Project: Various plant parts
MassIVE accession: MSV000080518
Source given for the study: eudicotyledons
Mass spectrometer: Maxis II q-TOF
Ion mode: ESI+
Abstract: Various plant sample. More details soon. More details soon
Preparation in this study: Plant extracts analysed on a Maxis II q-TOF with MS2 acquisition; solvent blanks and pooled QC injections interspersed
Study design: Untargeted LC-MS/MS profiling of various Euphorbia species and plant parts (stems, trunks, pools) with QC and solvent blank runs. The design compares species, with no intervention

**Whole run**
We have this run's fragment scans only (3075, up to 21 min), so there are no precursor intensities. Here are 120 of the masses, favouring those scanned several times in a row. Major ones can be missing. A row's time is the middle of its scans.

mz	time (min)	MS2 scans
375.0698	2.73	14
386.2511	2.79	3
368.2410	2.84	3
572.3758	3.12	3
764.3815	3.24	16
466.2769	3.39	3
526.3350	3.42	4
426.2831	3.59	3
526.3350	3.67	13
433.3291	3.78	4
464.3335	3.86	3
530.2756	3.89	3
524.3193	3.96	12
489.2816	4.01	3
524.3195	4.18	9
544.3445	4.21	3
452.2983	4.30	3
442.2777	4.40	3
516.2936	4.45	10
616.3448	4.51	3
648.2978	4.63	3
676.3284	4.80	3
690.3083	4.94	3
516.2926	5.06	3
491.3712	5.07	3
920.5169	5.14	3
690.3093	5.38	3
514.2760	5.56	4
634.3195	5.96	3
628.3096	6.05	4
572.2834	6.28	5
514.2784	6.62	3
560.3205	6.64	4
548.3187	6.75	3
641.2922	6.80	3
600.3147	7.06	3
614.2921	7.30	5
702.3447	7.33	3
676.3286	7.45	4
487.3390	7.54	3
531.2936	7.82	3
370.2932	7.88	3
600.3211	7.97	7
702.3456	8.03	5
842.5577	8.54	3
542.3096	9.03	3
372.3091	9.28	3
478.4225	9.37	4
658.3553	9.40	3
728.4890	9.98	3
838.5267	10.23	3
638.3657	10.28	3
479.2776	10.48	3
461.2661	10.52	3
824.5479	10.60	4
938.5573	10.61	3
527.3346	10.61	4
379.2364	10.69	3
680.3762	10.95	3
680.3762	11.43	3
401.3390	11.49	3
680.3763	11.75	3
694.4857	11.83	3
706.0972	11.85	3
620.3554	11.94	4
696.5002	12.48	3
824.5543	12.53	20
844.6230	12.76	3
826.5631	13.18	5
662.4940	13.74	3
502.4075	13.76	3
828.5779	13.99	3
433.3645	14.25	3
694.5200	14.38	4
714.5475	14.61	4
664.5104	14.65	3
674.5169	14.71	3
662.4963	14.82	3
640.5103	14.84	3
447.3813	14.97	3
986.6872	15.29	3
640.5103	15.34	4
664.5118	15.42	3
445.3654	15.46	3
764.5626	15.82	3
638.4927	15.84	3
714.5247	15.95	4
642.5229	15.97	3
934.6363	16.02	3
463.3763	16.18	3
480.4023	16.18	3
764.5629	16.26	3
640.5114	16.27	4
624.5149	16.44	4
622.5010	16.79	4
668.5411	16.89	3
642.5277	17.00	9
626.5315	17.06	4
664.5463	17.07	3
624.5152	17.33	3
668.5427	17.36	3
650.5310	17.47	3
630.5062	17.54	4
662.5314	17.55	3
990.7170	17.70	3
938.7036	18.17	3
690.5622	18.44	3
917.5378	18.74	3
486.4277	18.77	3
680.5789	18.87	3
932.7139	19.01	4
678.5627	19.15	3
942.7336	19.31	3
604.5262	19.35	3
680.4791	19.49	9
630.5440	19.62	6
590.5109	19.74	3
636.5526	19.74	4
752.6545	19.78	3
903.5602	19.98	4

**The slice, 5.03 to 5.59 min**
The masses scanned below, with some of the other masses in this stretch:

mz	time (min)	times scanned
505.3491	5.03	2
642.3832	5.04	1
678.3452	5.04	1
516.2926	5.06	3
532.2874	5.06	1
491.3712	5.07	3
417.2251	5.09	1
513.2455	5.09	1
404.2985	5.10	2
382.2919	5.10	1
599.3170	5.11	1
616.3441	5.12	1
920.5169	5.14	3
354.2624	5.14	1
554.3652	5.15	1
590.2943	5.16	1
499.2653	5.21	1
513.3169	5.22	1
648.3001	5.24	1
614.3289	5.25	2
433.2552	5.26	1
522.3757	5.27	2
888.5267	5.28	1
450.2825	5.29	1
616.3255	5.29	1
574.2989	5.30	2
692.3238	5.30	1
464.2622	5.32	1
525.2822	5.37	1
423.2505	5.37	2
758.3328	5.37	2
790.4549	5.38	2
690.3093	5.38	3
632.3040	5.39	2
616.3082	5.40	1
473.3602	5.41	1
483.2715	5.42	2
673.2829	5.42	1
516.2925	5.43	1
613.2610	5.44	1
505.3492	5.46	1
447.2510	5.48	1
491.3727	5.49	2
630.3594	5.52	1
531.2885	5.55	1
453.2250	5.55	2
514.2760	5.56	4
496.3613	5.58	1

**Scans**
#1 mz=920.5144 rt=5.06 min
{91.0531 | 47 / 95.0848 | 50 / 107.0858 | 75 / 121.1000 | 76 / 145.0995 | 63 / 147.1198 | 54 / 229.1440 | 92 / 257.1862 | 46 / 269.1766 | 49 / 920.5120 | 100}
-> Ion formula probably C45H78NO18+.

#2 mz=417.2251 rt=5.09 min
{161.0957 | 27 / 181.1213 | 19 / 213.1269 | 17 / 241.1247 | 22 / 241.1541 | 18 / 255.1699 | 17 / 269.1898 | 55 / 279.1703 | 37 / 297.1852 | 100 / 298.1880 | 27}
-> The ion is C24H33O6+.
Fragment ions:
  161.0957 C11H13O+
  181.1213 C11H17O2+
  213.1269 C15H17O+
  269.1898 C19H25O+ (C5H8O5 lost)
  297.1852 C20H25O2+ (C4H8O4 lost)

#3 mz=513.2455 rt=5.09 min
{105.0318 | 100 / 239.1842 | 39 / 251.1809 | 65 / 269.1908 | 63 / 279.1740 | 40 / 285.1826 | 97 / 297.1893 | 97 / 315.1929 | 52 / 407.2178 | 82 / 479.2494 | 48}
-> No annotation.

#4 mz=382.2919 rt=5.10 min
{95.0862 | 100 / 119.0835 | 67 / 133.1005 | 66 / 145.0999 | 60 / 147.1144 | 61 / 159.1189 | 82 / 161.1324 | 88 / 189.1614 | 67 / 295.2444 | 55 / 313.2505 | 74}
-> Ion formula probably C22H40NO4+.

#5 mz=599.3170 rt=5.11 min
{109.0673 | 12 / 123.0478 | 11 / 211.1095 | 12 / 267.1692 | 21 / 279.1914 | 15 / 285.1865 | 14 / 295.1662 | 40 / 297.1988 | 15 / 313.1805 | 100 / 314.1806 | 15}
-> The ion is C34H47O9+. This ion alone may not settle the call. Much of the strong signal is not assigned to this ion.

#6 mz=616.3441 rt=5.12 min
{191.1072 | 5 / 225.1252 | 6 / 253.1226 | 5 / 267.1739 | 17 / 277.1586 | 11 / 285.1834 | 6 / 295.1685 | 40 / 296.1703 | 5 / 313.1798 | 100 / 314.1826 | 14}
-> Ion C34H50NO9+, likely [M+NH4]+ of C34H46O9; structure open. Likely class: Prenol lipids.
Fragment ions:
  191.1072 C12H15O2+
  253.1226 C17H17O2+
  267.1739 C19H23O+
  277.1586 C20H21O+
  285.1834 C19H25O2+
  295.1685 C20H23O2+
  313.1798 C20H25O3+

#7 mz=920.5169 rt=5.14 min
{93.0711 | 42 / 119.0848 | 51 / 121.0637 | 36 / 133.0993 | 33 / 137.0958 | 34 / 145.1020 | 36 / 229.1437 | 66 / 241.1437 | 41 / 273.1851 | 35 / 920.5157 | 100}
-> By mass alone: 119.0848 C9H11+.

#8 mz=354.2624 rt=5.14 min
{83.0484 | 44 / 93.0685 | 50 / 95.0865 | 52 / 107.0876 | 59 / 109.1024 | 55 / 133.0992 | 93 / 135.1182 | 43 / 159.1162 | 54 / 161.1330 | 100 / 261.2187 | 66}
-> Ion formula probably C20H36NO4+.

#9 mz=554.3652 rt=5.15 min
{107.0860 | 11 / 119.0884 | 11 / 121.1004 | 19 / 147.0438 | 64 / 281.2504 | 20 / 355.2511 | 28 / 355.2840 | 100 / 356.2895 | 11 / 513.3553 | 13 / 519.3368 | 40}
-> Ion formula probably C30H52NO8+.
Fragment ions:
  107.0860 C8H11+
  147.0438 C9H7O2+
  355.2840 C21H39O4+ (C9H13NO4 lost)

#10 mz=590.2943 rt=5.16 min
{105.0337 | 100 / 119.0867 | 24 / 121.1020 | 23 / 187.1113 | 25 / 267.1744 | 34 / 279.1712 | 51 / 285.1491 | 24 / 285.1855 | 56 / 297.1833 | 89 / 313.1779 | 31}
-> Unassigned.

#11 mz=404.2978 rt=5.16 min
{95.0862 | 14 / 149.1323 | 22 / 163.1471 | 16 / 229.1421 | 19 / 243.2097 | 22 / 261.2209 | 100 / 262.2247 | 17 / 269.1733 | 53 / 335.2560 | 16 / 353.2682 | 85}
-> Ion C21H42NO6+, likely [M+NH4]+ of C21H38O6; structure open.
Fragment ions:
  95.0862 C7H11+
  149.1323 C11H17+
  163.1471 C12H19+
  229.1421 C12H21O4+ (C9H21NO2 lost)
  243.2097 C18H27+
  261.2209 C18H29O+

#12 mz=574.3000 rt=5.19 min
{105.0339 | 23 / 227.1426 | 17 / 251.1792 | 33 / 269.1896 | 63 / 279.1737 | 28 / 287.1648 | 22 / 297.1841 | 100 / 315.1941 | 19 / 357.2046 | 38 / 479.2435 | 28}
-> Ion C31H44NO9+, likely [M+NH4]+ of C31H40O9; structure open.
Possible structures for C31H40O9 [M+NH4]+ (probability):
  0.22 CC(=O)OC1CC(O)C(C)=CC2C(OC(=O)c3ccccc3)C(C)CC2(OC(C)=O)C(=O)C(C)=CC(O)C1(C)C
  0.78 not listed
Fragment ions:
  105.0339 C7H5O+
  227.1426 C16H19O+
  251.1792 C19H23+
  269.1896 C19H25O+
  279.1737 C20H23O+
  287.1648 C18H23O3+
  297.1841 C20H25O2+
  315.1941 C20H27O3+
  357.2046 C22H29O4+
  479.2435 C29H35O6+

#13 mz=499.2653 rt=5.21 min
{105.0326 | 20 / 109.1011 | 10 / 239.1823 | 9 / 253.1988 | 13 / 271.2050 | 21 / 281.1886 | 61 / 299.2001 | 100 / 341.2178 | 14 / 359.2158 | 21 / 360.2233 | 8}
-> The ion is C29H39O7+.
Fragment ions:
  105.0326 C7H5O+
  109.1011 C8H13+
  271.2050 C19H27O+
  281.1886 C20H25O+
  299.2001 C20H27O2+

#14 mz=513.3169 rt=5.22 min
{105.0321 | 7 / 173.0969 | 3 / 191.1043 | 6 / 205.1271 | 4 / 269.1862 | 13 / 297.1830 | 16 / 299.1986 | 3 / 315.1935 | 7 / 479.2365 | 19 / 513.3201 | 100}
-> Unassigned.

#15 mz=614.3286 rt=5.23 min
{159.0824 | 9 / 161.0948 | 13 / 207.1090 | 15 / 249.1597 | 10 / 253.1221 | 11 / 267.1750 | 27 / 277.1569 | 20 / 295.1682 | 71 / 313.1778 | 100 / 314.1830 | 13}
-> Ion C34H48NO9+, likely [M+NH4]+ of C34H44O9; structure open.
Fragment ions:
  161.0948 C11H13O+
  253.1221 C17H17O2+
  267.1750 C19H23O+
  277.1569 C20H21O+
  295.1682 C20H23O2+
  313.1778 C20H25O3+

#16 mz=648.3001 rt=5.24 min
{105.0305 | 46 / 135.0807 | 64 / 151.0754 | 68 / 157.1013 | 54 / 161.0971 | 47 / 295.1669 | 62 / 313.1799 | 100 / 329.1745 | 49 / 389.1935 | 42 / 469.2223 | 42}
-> By mass alone: 157.1013 C12H13+, 135.0807 C9H11O+.

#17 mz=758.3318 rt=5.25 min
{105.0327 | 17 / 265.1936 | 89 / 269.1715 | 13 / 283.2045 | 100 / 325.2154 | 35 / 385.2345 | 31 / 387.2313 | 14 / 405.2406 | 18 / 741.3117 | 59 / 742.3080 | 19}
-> Precursor loses NH3 to 741.3117.

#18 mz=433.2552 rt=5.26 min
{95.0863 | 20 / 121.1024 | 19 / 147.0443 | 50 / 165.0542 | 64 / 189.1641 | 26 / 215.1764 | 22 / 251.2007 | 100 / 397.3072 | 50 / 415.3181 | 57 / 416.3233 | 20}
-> The ion is C25H37O6+. This ion alone may not settle the call.
Fragment ions:
  147.0443 C9H7O2+
  165.0542 C9H9O3+
  189.1641 C14H21+
  251.2007 C16H27O2+ (C9H10O4 lost)

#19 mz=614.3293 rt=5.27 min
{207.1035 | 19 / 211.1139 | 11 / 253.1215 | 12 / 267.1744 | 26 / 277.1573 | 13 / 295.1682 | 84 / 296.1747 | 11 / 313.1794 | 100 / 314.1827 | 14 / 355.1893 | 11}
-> Ion C34H48NO9+, likely [M+NH4]+ of C34H44O9; structure open.
Fragment ions:
  207.1035 C15H13N+•
  253.1215 C17H17O2+
  267.1744 C19H23O+
  277.1573 C20H21O+
  295.1682 C20H23O2+
  296.1747 C20H24O2+•
  313.1794 C20H25O3+
  355.1893 C22H27O4+

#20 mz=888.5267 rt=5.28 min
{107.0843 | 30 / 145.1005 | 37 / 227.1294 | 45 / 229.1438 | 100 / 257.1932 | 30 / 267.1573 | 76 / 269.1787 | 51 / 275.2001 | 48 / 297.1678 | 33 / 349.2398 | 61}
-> Unassigned.

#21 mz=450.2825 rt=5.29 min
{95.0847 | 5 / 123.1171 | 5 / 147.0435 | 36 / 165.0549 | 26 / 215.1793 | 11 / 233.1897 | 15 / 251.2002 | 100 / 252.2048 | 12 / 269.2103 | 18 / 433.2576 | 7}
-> Ion C25H40NO6+, likely [M+NH4]+ of C25H36O6; structure open.
Fragment ions:
  95.0847 C7H11+
  123.1171 C9H15+
  147.0435 C9H7O2+
  165.0549 C9H9O3+
  215.1793 C16H23+
  233.1897 C16H25O+
  251.2002 C16H27O2+ (C9H13NO4 lost)
  269.2103 C16H29O3+ (C9H11NO3 lost)
  433.2576 C25H37O6+ (NH3 lost)

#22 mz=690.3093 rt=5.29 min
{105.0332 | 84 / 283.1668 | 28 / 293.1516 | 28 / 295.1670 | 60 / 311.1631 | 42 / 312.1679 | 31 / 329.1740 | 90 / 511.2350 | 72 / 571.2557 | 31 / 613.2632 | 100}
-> The ion is C35H48NO13+.
Fragment ions:
  105.0332 C7H5O+
  283.1668 C19H23O2+
  293.1516 C20H21O2+
  295.1670 C20H23O2+
  311.1631 C20H23O3+
  329.1740 C20H25O4+
  511.2350 C22H39O13+ (C13H9N lost)
  613.2632 C33H41O11+ (C2H7NO2 lost)

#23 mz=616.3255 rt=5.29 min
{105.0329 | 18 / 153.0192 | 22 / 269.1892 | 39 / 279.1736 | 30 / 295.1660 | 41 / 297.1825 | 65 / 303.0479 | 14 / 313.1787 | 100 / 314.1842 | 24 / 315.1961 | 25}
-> Ion formula probably C34H48NO9+. What was isolated is the M+2 isotope of that ion.

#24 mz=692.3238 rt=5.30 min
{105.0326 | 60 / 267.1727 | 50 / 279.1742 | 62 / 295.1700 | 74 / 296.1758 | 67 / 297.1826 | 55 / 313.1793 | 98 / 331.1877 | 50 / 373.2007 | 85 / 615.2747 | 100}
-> The ion is C35H50NO13+. Likely class: Prenol lipids.
Fragment ions:
  105.0326 C7H5O+
  267.1727 C19H23O+
  279.1742 C20H23O+
  295.1700 C20H23O2+
  296.1758 C20H24O2+•
  297.1826 C20H25O2+
  313.1793 C20H25O3+
  331.1877 C20H27O4+
  373.2007 C22H29O5+
  615.2747 C33H43O11+ (C2H7NO2 lost)

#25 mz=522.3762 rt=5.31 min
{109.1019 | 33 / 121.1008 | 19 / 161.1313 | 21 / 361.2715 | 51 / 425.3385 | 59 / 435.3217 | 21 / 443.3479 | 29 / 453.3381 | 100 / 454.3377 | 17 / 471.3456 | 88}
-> Ion C30H52NO6+, likely [M+NH4]+ of C30H48O6; structure open.

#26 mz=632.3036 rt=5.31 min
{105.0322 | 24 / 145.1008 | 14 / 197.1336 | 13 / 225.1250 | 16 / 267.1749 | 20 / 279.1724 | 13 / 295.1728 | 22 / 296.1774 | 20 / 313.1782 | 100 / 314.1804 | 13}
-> Ion C33H46NO11+, likely [M+NH4]+ of C33H42O11; structure open.
Fragment ions:
  105.0322 C7H5O+
  267.1749 C19H23O+
  279.1724 C20H23O+
  295.1728 C13H27O7+
  296.1774 C20H24O2+•
  313.1782 C20H25O3+

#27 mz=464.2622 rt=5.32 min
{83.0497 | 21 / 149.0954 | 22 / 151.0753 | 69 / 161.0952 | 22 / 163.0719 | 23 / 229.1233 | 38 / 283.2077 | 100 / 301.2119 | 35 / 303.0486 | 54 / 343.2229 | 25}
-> By mass alone: 83.0497 C5H7O+.

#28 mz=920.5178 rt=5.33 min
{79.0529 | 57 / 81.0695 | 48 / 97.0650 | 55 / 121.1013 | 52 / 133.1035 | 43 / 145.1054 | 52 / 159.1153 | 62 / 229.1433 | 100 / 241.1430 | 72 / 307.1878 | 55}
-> By mass alone: 97.0650 C6H9O+, 81.0695 C6H9+.

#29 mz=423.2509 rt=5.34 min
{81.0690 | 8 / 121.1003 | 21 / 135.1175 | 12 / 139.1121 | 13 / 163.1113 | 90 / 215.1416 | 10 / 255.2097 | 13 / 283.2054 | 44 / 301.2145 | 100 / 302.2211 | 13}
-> Ion C27H35O4+, likely [M+H]+ of C27H34O4; structure open.
Fragment ions:
  81.0690 C6H9+
  139.1121 C9H15O+
  163.1113 C11H15O+
  215.1416 C15H19O+
  255.2097 C19H27+ (C8H8O4 lost)
  283.2054 C20H27O+ (C7H8O3 lost)
  301.2145 C20H29O2+ (C7H6O2 lost)

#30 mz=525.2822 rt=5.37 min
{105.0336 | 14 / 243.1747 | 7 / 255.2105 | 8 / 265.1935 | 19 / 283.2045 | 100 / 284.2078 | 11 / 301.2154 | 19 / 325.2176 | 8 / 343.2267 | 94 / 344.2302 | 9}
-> The ion is C31H41O7+.
Fragment ions:
  105.0336 C7H5O+
  243.1747 C17H23O+
  255.2105 C19H27+
  265.1935 C20H25+
  283.2045 C20H27O+
  301.2154 C20H29O2+
  343.2267 C22H31O3+ (C9H10O4 lost)

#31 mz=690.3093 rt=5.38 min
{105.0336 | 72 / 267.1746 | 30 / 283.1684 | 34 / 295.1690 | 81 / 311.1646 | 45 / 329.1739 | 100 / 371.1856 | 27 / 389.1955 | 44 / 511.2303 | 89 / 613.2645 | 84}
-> Ion C35H48NO13+, likely [M+NH4]+ of C35H44O13; structure open.
Fragment ions:
  105.0336 C7H5O+
  267.1746 C19H23O+
  283.1684 C19H23O2+
  295.1690 C20H23O2+
  311.1646 C20H23O3+
  329.1739 C20H25O4+
  371.1856 C22H27O5+
  389.1955 C22H29O6+
  511.2303 C29H35O8+ (C6H13NO5 lost)
  613.2645 C33H41O11+ (C2H7NO2 lost)

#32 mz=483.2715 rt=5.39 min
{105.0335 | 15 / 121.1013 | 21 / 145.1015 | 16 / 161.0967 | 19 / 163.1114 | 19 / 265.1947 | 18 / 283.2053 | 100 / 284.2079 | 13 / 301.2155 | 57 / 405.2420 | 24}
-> Ion C29H39O6+, likely [M+H]+ of C29H38O6; structure open.
Fragment ions:
  105.0335 C7H5O+
  163.1114 C11H15O+
  265.1947 C20H25+
  283.2053 C20H27O+
  301.2155 C20H29O2+ (C9H10O4 lost)
  405.2420 C27H33O3+ (C2H6O3 lost)

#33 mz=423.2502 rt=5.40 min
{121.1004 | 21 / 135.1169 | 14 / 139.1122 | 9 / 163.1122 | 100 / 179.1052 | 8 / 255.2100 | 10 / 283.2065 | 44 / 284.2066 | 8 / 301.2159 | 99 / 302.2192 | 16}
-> Ion C27H35O4+, likely [M+H]+ of C27H34O4; structure open.
Fragment ions:
  139.1122 C9H15O+
  163.1122 C11H15O+
  179.1052 C11H15O2+
  255.2100 C19H27+ (C8H8O4 lost)
  283.2065 C20H27O+ (C7H8O3 lost)
  301.2159 C20H29O2+ (C7H6O2 lost)

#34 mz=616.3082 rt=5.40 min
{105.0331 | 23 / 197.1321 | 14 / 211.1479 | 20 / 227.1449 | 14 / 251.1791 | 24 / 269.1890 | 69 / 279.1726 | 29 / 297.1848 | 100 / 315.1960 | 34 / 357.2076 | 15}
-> Ion C33H46NO10+, likely [M+NH4]+ of C33H42O10; structure open.
Fragment ions:
  105.0331 C7H5O+
  197.1321 C15H17+
  211.1479 C16H19+
  251.1791 C19H23+
  269.1890 C19H25O+
  279.1726 C20H23O+
  297.1848 C20H25O2+
  315.1960 C20H27O3+
  357.2076 C25H27NO+•

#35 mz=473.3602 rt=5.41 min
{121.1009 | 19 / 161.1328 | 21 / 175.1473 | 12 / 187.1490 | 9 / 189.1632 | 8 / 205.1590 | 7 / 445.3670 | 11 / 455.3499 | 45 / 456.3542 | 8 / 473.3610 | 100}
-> The ion is C30H49O4+.
Fragment ions:
  175.1473 C13H19+
  189.1632 C14H21+
  205.1590 C14H21O+
  445.3670 C29H49O3+ (CO lost)
  455.3499 C30H47O3+ (H2O lost)
  473.3610 precursor

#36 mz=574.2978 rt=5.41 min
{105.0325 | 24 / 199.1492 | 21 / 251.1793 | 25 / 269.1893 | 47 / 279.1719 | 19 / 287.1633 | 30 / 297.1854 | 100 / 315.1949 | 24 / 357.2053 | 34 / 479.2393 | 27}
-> Ion C31H44NO9+, likely [M+NH4]+ of C31H40O9; structure open.
Possible structures for C31H40O9 [M+NH4]+ (probability):
  0.22 CC(=O)OC1CC(O)C(C)=CC2C(OC(=O)c3ccccc3)C(C)CC2(OC(C)=O)C(=O)C(C)=CC(O)C1(C)C
  0.78 not listed
Fragment ions:
  105.0325 C7H5O+
  251.1793 C19H23+
  269.1893 C19H25O+
  279.1719 C20H23O+
  287.1633 C18H23O3+
  297.1854 C20H25O2+
  315.1949 C20H27O3+
  357.2053 C22H29O4+
  479.2393 C29H35O6+

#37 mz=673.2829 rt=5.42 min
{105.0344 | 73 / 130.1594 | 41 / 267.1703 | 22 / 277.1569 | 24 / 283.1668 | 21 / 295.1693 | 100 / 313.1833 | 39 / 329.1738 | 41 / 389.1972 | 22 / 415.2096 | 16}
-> Appears at about the same time as scan 31, and the two masses fit one molecule, C35H44O13, as [M+NH4]+ there and [M+H]+ here. That would make the ion C35H45O13+.

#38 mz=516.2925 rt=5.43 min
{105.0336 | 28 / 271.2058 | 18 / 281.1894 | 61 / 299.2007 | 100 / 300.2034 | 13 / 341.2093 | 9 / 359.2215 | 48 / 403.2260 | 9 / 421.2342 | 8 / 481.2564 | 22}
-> Ion C29H42NO7+, likely [M+NH4]+ of C29H38O7; structure open.
Fragment ions:
  105.0336 C7H5O+
  271.2058 C19H27O+
  281.1894 C20H25O+
  299.2007 C20H27O2+
  341.2093 C22H29O3+ (C7H13NO4 lost)
  359.2215 C22H31O4+ (C7H11NO3 lost)
  403.2260 C27H31O3+
  421.2342 C27H33O4+
  481.2564 C29H37O6+ (H2O + NH3 lost)

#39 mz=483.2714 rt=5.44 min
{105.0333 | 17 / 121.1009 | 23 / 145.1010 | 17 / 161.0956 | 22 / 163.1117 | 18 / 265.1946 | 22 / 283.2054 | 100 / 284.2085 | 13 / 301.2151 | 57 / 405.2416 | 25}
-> Ion C29H39O6+, likely [M+H]+ of C29H38O6; structure open.
Fragment ions:
  105.0333 C7H5O+
  161.0956 C11H13O+
  163.1117 C11H15O+
  265.1946 C20H25+
  283.2054 C20H27O+
  301.2151 C20H29O2+ (C9H10O4 lost)
  405.2416 C27H33O3+ (C2H6O3 lost)

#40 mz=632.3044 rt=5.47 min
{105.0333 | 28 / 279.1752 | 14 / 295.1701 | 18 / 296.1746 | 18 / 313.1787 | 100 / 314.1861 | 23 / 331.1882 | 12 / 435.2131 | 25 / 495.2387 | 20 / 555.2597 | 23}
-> Ion C33H46NO11+, likely [M+NH4]+ of C33H42O11; structure open.
Fragment ions:
  105.0333 C7H5O+
  279.1752 C20H23O+
  295.1701 C20H23O2+
  296.1746 C20H24O2+•
  313.1787 C20H25O3+
  314.1861 C20H26O3+•
  331.1882 C20H27O4+
  435.2131 C27H31O5+ (C6H15NO6 lost)
  555.2597 C31H39O9+ (C2H7NO2 lost)

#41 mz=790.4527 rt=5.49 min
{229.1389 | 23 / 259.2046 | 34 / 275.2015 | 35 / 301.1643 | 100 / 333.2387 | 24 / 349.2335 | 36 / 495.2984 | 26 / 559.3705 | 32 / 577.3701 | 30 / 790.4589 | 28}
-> No confident match or formula.

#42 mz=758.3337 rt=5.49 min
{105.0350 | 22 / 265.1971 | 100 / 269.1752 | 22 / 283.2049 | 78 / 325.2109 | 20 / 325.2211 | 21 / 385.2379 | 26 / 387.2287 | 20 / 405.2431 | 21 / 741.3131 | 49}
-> Precursor loses NH3 to 741.3131.

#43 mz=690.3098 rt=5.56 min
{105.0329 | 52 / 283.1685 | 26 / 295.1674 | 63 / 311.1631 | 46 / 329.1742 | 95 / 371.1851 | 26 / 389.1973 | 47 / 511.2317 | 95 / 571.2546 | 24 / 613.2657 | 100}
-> The ion is C35H48NO13+.
Fragment ions:
  105.0329 C7H5O+
  283.1685 C19H23O2+
  295.1674 C20H23O2+
  311.1631 C20H23O3+
  329.1742 C20H25O4+
  371.1851 C22H27O5+
  389.1973 C25H27NO3+•
  511.2317 C29H35O8+ (C6H13NO5 lost)
  613.2657 C33H41O11+ (C2H7NO2 lost)

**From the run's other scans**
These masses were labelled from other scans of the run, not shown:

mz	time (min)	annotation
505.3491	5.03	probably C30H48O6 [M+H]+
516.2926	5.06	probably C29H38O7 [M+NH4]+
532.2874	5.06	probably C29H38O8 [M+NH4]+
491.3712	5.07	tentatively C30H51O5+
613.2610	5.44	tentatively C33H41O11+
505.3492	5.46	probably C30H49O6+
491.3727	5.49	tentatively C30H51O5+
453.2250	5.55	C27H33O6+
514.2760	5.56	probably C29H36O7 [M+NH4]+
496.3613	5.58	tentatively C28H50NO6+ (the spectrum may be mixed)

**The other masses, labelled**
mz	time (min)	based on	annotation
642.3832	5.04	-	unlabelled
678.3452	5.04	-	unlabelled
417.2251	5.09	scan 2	C24H33O6+
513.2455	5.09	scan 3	unlabelled
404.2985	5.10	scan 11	probably C21H38O6 [M+NH4]+
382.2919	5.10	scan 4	tentatively C22H40NO4+
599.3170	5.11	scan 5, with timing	probably [M+H]+ of the molecule that gives 616.3441 (C34H46O9)
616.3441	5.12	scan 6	probably C34H46O9 [M+NH4]+
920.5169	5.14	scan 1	tentatively C45H78NO18+
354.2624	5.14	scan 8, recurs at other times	tentatively C20H36NO4+ (perhaps background, or a peak's tail)
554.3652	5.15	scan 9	tentatively C30H52NO8+
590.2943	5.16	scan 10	unlabelled
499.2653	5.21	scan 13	C29H39O7+
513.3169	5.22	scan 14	unlabelled
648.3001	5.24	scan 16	unlabelled
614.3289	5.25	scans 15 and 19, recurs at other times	probably C34H44O9 [M+NH4]+ (perhaps background, or a peak's tail)
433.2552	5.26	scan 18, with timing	probably [M+H]+ of the molecule that gives 450.2825 (C25H36O6)
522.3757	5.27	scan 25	probably C30H48O6 [M+NH4]+
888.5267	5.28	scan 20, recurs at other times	unlabelled (perhaps background, or a peak's tail)
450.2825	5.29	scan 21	probably C25H36O6 [M+NH4]+
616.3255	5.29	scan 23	perhaps an isotope peak of C34H48NO9+
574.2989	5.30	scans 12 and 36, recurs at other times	probably C31H40O9 [M+NH4]+ (perhaps background, or a peak's tail)
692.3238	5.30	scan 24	C35H50NO13+
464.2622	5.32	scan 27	unlabelled
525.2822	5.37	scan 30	C31H41O7+
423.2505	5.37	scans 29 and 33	probably C27H34O4 [M+H]+
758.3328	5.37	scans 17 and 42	unlabelled
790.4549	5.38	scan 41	unlabelled
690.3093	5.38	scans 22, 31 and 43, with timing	probably [M+NH4]+ of the molecule that gives 673.2829 (C35H44O13)
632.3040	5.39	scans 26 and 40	probably C33H42O11 [M+NH4]+
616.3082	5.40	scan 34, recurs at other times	probably C33H42O10 [M+NH4]+ (perhaps background, or a peak's tail)
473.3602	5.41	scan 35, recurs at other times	C30H49O4+ (perhaps background, or a peak's tail)
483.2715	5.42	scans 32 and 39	probably C29H38O6 [M+H]+
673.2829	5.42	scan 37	probably C35H44O13 [M+H]+
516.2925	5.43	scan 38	probably C29H38O7 [M+NH4]+
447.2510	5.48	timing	probably [M+H-2H2O]+ of the molecule that gives 483.2715 (C29H38O6)
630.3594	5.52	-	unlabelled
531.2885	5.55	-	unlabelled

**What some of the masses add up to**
- At 5.12 min, 2 masses probably come from one molecule, C34H46O9: 616.3441 [M+NH4]+ and 599.3170 [M+H]+.
- At 5.29 min, 2 masses probably come from one molecule, C25H36O6: 450.2825 [M+NH4]+ and 433.2552 [M+H]+.
- At 5.42 min, 2 masses probably come from one molecule, C29H38O6: 483.2715 [M+H]+ and 447.2510 [M+H-2H2O]+.
- At 5.42 min, 2 masses probably come from one molecule, C35H44O13: 673.2829 [M+H]+ and 690.3093 [M+NH4]+.